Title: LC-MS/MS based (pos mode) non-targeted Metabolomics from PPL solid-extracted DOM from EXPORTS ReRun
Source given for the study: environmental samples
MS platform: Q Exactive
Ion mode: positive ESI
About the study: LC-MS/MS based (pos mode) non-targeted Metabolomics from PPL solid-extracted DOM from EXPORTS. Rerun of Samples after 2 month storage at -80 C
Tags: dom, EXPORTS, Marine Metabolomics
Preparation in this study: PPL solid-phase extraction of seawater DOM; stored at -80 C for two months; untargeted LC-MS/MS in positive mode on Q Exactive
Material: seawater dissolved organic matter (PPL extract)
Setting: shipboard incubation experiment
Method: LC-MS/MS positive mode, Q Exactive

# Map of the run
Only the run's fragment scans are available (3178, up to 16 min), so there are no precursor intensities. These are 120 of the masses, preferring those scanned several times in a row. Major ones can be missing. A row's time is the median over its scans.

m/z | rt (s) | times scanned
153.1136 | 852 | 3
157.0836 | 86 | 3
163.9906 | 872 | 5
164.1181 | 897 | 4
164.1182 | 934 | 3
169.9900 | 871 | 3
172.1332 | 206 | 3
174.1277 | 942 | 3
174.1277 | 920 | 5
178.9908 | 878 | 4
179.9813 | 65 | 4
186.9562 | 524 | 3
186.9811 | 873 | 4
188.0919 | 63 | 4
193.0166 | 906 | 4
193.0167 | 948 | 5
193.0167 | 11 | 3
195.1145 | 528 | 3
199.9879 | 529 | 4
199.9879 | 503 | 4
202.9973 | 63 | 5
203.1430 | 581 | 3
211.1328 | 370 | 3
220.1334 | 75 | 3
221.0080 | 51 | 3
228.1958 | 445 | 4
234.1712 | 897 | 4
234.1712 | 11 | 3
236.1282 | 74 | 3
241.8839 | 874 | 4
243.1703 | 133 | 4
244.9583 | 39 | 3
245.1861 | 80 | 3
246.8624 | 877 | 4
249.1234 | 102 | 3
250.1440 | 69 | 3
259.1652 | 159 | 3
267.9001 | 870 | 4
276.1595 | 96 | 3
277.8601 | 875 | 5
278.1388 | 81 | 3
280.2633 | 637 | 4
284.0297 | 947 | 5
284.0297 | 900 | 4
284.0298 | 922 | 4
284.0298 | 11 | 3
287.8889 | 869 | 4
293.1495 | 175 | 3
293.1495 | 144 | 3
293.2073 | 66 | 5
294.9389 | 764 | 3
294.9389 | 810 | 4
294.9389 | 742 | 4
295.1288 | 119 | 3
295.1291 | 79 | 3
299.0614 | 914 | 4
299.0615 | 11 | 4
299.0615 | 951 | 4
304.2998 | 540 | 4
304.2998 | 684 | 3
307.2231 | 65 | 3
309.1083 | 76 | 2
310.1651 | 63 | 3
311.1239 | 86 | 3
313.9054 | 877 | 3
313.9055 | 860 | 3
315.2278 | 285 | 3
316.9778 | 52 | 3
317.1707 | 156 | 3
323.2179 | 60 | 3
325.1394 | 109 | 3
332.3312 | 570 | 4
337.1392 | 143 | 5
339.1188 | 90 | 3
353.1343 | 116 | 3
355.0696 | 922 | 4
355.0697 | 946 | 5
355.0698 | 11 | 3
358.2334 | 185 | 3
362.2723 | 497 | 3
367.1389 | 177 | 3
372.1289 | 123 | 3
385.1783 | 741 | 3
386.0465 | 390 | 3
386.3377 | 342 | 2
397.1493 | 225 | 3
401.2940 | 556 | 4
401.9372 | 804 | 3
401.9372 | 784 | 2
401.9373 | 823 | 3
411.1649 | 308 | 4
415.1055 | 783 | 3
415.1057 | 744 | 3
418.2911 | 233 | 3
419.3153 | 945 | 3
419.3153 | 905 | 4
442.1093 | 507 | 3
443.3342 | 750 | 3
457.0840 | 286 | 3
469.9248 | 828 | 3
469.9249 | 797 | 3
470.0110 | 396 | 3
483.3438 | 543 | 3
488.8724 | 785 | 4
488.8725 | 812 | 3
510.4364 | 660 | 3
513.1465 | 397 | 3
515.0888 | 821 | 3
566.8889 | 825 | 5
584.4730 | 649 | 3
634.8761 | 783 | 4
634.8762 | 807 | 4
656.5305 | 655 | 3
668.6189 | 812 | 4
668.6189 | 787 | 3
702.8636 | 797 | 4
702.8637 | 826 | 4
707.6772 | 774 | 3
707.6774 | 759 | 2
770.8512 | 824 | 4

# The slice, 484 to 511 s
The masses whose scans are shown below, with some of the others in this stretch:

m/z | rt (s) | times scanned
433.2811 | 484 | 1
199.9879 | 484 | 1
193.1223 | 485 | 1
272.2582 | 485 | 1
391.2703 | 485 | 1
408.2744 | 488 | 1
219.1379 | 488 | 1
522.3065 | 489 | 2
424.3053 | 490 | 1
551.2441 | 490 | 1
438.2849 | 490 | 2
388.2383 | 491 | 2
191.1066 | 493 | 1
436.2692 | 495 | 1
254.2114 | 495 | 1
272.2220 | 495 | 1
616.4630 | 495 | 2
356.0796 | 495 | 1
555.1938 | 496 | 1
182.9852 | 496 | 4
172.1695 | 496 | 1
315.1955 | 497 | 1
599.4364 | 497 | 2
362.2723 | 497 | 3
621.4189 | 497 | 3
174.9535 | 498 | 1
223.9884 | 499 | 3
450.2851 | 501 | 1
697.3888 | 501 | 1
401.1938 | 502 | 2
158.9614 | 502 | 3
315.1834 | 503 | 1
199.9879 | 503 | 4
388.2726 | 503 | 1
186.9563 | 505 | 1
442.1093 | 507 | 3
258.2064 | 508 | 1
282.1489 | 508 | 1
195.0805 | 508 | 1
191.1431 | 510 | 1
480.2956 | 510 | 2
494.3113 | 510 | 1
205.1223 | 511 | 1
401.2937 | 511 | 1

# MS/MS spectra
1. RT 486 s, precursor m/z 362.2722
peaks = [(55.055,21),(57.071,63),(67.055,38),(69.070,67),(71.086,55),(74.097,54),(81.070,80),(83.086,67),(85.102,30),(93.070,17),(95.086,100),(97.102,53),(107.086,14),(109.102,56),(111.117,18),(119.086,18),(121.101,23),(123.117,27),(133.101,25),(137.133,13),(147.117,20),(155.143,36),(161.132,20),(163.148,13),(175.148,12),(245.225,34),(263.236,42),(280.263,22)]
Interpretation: Ranked ion formulas (unconfirmed): C19H40NO3S+ 0.40. Small ions: 137.133 C10H17+, 133.101 C10H13+, 123.117 C9H15+, 121.101 C9H13+, 119.086 C9H11+, 111.117 C8H15+, 109.102 C8H13+, 107.086 C8H11+, 97.102 C7H13+, 95.086 C7H11+, 93.070 C7H9+, 85.102 C6H13+, 83.086 C6H11+, 81.070 C6H9+, 74.097 C4H12N+, 71.086 C5H11+, 69.070 C5H9+, 67.055 C5H7+.

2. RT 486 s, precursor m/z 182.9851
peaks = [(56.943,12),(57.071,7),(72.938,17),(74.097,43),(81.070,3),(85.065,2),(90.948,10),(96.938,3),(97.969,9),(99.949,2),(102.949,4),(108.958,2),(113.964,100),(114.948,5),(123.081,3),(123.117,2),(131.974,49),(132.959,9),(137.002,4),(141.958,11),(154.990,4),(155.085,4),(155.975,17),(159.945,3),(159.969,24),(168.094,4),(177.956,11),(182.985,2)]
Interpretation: Reads as inorganic or metal-containing ion.

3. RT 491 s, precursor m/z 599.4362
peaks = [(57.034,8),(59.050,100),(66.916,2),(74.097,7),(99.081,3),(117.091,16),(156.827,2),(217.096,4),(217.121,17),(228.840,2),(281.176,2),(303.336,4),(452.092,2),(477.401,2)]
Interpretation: [M+H]+ of C30H62O11; probably PPG (10), CC(O)COC(C)COC(C)COC(C)COC(C)COC(C)COC(C)COC(C)COC(C)COC(C)CO or a near isomer. Likely class: Organooxygen compounds.
Peak formulas, by exact mass:
- 57.034: C3H5O+
- 59.050: C3H7O+
- 117.091: C6H13O2+
Structure candidates for C30H62O11 [M+H]+, most likely first:
- PPG (10), CC(O)COC(C)COC(C)COC(C)COC(C)COC(C)COC(C)COC(C)COC(C)COC(C)CO (0.44)
- CC(O)COC(C)COC(C)COC(C)COC(C)COCC(C)OCC(C)OCC(C)OCC(C)OCC(C)O (0.11)
- other (0.45)

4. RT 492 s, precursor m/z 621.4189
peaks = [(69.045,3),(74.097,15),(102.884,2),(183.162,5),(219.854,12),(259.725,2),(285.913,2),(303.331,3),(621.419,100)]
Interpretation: Composition C30H62NaO11+; not identified further. This ion alone may not settle the call.

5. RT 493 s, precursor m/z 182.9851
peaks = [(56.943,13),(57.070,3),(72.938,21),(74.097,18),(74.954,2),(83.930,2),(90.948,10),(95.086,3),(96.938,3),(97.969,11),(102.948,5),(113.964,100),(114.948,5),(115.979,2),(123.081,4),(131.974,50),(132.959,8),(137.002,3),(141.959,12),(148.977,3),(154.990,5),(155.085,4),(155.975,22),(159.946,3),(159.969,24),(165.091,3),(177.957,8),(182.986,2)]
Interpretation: Reads as inorganic or metal-containing ion.

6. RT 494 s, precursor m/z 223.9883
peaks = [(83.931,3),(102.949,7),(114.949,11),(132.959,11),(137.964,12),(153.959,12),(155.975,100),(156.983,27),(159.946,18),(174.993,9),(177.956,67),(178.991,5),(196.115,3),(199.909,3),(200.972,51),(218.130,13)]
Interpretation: Reads as inorganic or metal-containing ion.

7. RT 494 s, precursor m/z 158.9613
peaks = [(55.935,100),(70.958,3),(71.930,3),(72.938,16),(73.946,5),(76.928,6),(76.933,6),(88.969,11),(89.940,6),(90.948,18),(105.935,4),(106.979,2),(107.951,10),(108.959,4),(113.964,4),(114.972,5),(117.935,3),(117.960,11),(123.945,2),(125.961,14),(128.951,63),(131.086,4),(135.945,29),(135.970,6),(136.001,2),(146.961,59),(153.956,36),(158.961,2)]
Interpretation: Reads as salt cluster ion.

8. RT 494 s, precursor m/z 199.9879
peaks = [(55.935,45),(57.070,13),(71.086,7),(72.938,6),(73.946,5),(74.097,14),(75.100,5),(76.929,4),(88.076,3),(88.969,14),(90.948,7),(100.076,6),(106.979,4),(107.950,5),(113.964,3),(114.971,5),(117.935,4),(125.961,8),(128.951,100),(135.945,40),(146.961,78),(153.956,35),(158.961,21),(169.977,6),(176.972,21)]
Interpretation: Reads as inorganic or metal-containing ion.

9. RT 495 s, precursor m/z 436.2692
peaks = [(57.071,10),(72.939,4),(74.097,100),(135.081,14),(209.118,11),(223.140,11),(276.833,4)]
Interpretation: Ion formula probably C24H38NO6+. This ion alone may not settle the call.
Peak formulas, by exact mass:
- 57.071: C4H9+
- 74.097: C4H12N+
- 135.081: C9H11O+
- 209.118: C12H17O3+

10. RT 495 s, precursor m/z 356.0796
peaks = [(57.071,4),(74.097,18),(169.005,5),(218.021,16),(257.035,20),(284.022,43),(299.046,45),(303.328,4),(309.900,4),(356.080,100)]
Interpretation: Ranked ion formulas (unconfirmed): C15H18NO7S+ 0.83. Top candidate: [M+H]+ of C15H17NO7S. Under C15H18NO7S+: fragments: 284.022 C11H10NO6S+, 74.097 C4H12N+, 57.071 C4H9+.

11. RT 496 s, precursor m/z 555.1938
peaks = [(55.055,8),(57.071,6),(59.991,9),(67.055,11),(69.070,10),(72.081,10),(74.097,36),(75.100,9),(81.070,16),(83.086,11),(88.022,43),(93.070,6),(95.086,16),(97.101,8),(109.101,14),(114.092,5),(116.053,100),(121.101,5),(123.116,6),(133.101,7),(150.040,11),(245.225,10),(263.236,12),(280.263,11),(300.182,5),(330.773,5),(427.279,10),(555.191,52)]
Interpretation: Small ions: 133.101 C10H13+, 109.101 C8H13+, 97.101 C7H13+, 95.086 C7H11+, 93.070 C7H9+, 83.086 C6H11+, 81.070 C6H9+, 74.097 C4H12N+, 72.081 C4H10N+, 69.070 C5H9+, 67.055 C5H7+, 57.071 C4H9+.

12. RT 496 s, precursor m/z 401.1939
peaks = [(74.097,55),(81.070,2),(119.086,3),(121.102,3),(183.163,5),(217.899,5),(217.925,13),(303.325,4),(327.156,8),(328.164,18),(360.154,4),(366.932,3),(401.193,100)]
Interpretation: Ion formula probably C21H30NaO6+.

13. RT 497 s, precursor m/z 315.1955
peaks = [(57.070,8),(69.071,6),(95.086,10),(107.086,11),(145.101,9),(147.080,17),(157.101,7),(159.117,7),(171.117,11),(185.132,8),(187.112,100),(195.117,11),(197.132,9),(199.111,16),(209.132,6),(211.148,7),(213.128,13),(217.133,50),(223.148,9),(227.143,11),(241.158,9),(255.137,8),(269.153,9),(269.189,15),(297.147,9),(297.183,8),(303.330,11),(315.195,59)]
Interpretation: [M+H]+ of C20H26O3; probably CC(C)c1ccc2c(c1)C(=O)CC1C(C)(C(=O)O)CCCC21C or a near isomer. Likely class: Prenol lipids.
Peak formulas, by exact mass:
- 57.070: C4H9+
- 69.071: C5H9+
- 95.086: C7H11+
- 107.086: C8H11+
- 145.101: C11H13+
- 147.080: C10H11O+
- 157.101: C12H13+
- 159.117: C12H15+
- 171.117: C13H15+
- 187.112: C13H15O+
- 195.117: C15H15+
- 199.111: C14H15O+
- 211.148: C16H19+
- 213.128: C15H17O+
- 223.148: C17H19+ (C3H8O3 lost)
- 227.143: C16H19O+ (C4H8O2 lost)
- 269.153: C18H21O2+ (C2H6O lost)
- 315.195: C20H27O3+ precursor
Structure candidates for C20H26O3 [M+H]+, most likely first:
- CC(C)c1ccc2c(c1)C(=O)CC1C(C)(C(=O)O)CCCC21C (0.27)
- CC(C)c1ccc2c(c1)C(=O)CC1C(C)(OC=O)CCCC21C (0.11)
- CC(C)c1ccc2c(c1)C(=O)C(O)C1C(C)(C=O)CCCC21C (0.10)
- CC(C)c1ccc2c(c1)C(=O)CC1(C)C(C(=O)O)CCCC21C (0.04)
- other (0.48)

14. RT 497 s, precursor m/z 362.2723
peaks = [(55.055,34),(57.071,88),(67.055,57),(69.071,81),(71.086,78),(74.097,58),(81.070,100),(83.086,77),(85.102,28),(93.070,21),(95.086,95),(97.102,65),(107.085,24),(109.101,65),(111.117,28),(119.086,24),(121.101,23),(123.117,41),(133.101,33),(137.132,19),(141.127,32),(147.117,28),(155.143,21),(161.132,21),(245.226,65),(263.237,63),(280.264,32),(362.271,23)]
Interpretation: Small ions: 141.127 C9H17O+, 133.101 C10H13+, 123.117 C9H15+, 119.086 C9H11+, 111.117 C8H15+, 109.101 C8H13+, 107.085 C8H11+, 97.102 C7H13+, 95.086 C7H11+, 93.070 C7H9+, 85.102 C6H13+, 83.086 C6H11+, 81.070 C6H9+, 74.097 C4H12N+, 69.071 C5H9+.

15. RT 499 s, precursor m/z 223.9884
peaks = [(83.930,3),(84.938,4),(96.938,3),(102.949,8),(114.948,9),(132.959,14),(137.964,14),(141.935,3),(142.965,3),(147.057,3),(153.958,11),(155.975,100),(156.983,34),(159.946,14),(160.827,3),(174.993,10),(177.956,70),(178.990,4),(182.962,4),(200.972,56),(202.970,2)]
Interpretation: Reads as inorganic or metal-containing ion.

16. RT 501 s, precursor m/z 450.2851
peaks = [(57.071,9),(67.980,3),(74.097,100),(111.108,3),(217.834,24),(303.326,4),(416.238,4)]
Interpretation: Ranked ion formulas (unconfirmed): C25H40NO6+ 0.41. Small ions: 74.097 C4H12N+, 57.071 C4H9+.

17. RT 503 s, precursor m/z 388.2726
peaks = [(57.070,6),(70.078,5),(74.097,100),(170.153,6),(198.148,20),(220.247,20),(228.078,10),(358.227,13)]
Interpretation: Small ions: 74.097 C4H12N+, 57.070 C4H9+.

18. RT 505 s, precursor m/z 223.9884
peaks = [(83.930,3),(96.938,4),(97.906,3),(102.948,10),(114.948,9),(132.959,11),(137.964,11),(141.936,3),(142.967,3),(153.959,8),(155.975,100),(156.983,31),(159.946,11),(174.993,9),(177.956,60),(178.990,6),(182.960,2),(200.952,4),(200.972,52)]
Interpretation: Reads as inorganic or metal-containing ion.

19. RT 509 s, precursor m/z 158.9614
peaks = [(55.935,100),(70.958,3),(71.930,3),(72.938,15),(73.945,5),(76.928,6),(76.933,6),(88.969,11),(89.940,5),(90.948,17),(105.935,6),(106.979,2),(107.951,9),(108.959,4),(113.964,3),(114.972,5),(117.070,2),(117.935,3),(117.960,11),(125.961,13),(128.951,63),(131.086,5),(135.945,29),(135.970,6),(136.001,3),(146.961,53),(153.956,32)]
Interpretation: Reads as salt cluster ion.

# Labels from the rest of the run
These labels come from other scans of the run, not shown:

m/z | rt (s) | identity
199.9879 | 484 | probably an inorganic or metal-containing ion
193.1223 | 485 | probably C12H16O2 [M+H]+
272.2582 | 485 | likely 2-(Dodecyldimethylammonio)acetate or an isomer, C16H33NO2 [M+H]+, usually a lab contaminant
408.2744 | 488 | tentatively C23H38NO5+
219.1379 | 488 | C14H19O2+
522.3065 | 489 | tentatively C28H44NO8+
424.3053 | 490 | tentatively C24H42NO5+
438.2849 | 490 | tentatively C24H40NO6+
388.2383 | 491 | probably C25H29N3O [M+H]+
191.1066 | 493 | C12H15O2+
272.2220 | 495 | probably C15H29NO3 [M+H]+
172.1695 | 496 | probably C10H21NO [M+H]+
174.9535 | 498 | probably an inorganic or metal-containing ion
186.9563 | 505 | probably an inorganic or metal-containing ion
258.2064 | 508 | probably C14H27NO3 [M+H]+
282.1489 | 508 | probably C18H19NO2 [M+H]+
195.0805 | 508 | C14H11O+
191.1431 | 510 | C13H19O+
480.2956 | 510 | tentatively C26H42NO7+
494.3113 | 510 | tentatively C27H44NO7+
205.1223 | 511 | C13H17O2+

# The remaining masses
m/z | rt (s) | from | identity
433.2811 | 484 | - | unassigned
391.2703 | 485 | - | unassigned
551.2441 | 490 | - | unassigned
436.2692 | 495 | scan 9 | tentatively C24H38NO6+
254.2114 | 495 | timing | probably [M+H-H2O]+ of the molecule that gives 272.2220 (C15H29NO3)
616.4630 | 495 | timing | probably [M+NH4]+ of the molecule that gives 599.4364 (likely PPG (10) or an isomer), usually a lab contaminant
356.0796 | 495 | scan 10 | unassigned
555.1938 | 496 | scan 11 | unassigned
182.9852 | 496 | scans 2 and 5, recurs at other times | probably an inorganic or metal-containing ion (perhaps background, or a peak's tail)
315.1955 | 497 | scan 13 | likely CC(C)c1ccc2c(c1)C(=O)CC1C(C)(C(=O)O)CCCC21C or an isomer, C20H26O3 [M+H]+
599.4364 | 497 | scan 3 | likely PPG (10) or an isomer, C30H62O11 [M+H]+, usually a lab contaminant
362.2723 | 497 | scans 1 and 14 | unassigned
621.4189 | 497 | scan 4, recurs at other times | probably C30H62NaO11+ (perhaps background, or a peak's tail)
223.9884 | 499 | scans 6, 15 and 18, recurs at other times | probably an inorganic or metal-containing ion (perhaps background, or a peak's tail)
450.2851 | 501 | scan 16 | unassigned
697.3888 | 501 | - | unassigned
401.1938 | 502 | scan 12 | tentatively C21H30NaO6+
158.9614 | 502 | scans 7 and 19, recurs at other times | probably a salt cluster ion (perhaps background, or a peak's tail)
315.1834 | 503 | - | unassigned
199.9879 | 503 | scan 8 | probably an inorganic or metal-containing ion
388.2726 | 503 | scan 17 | unassigned
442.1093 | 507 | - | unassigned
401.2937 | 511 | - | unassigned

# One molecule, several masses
- At 495 s, 2 masses probably come from one molecule, C15H29NO3: 272.2220 [M+H]+ and 254.2114 [M+H-H2O]+.
- At 497 s, 2 masses probably come from one molecule, likely PPG (10) or an isomer (C30H62O11), usually a lab contaminant: 599.4364 [M+H]+ and 616.4630 [M+NH4]+.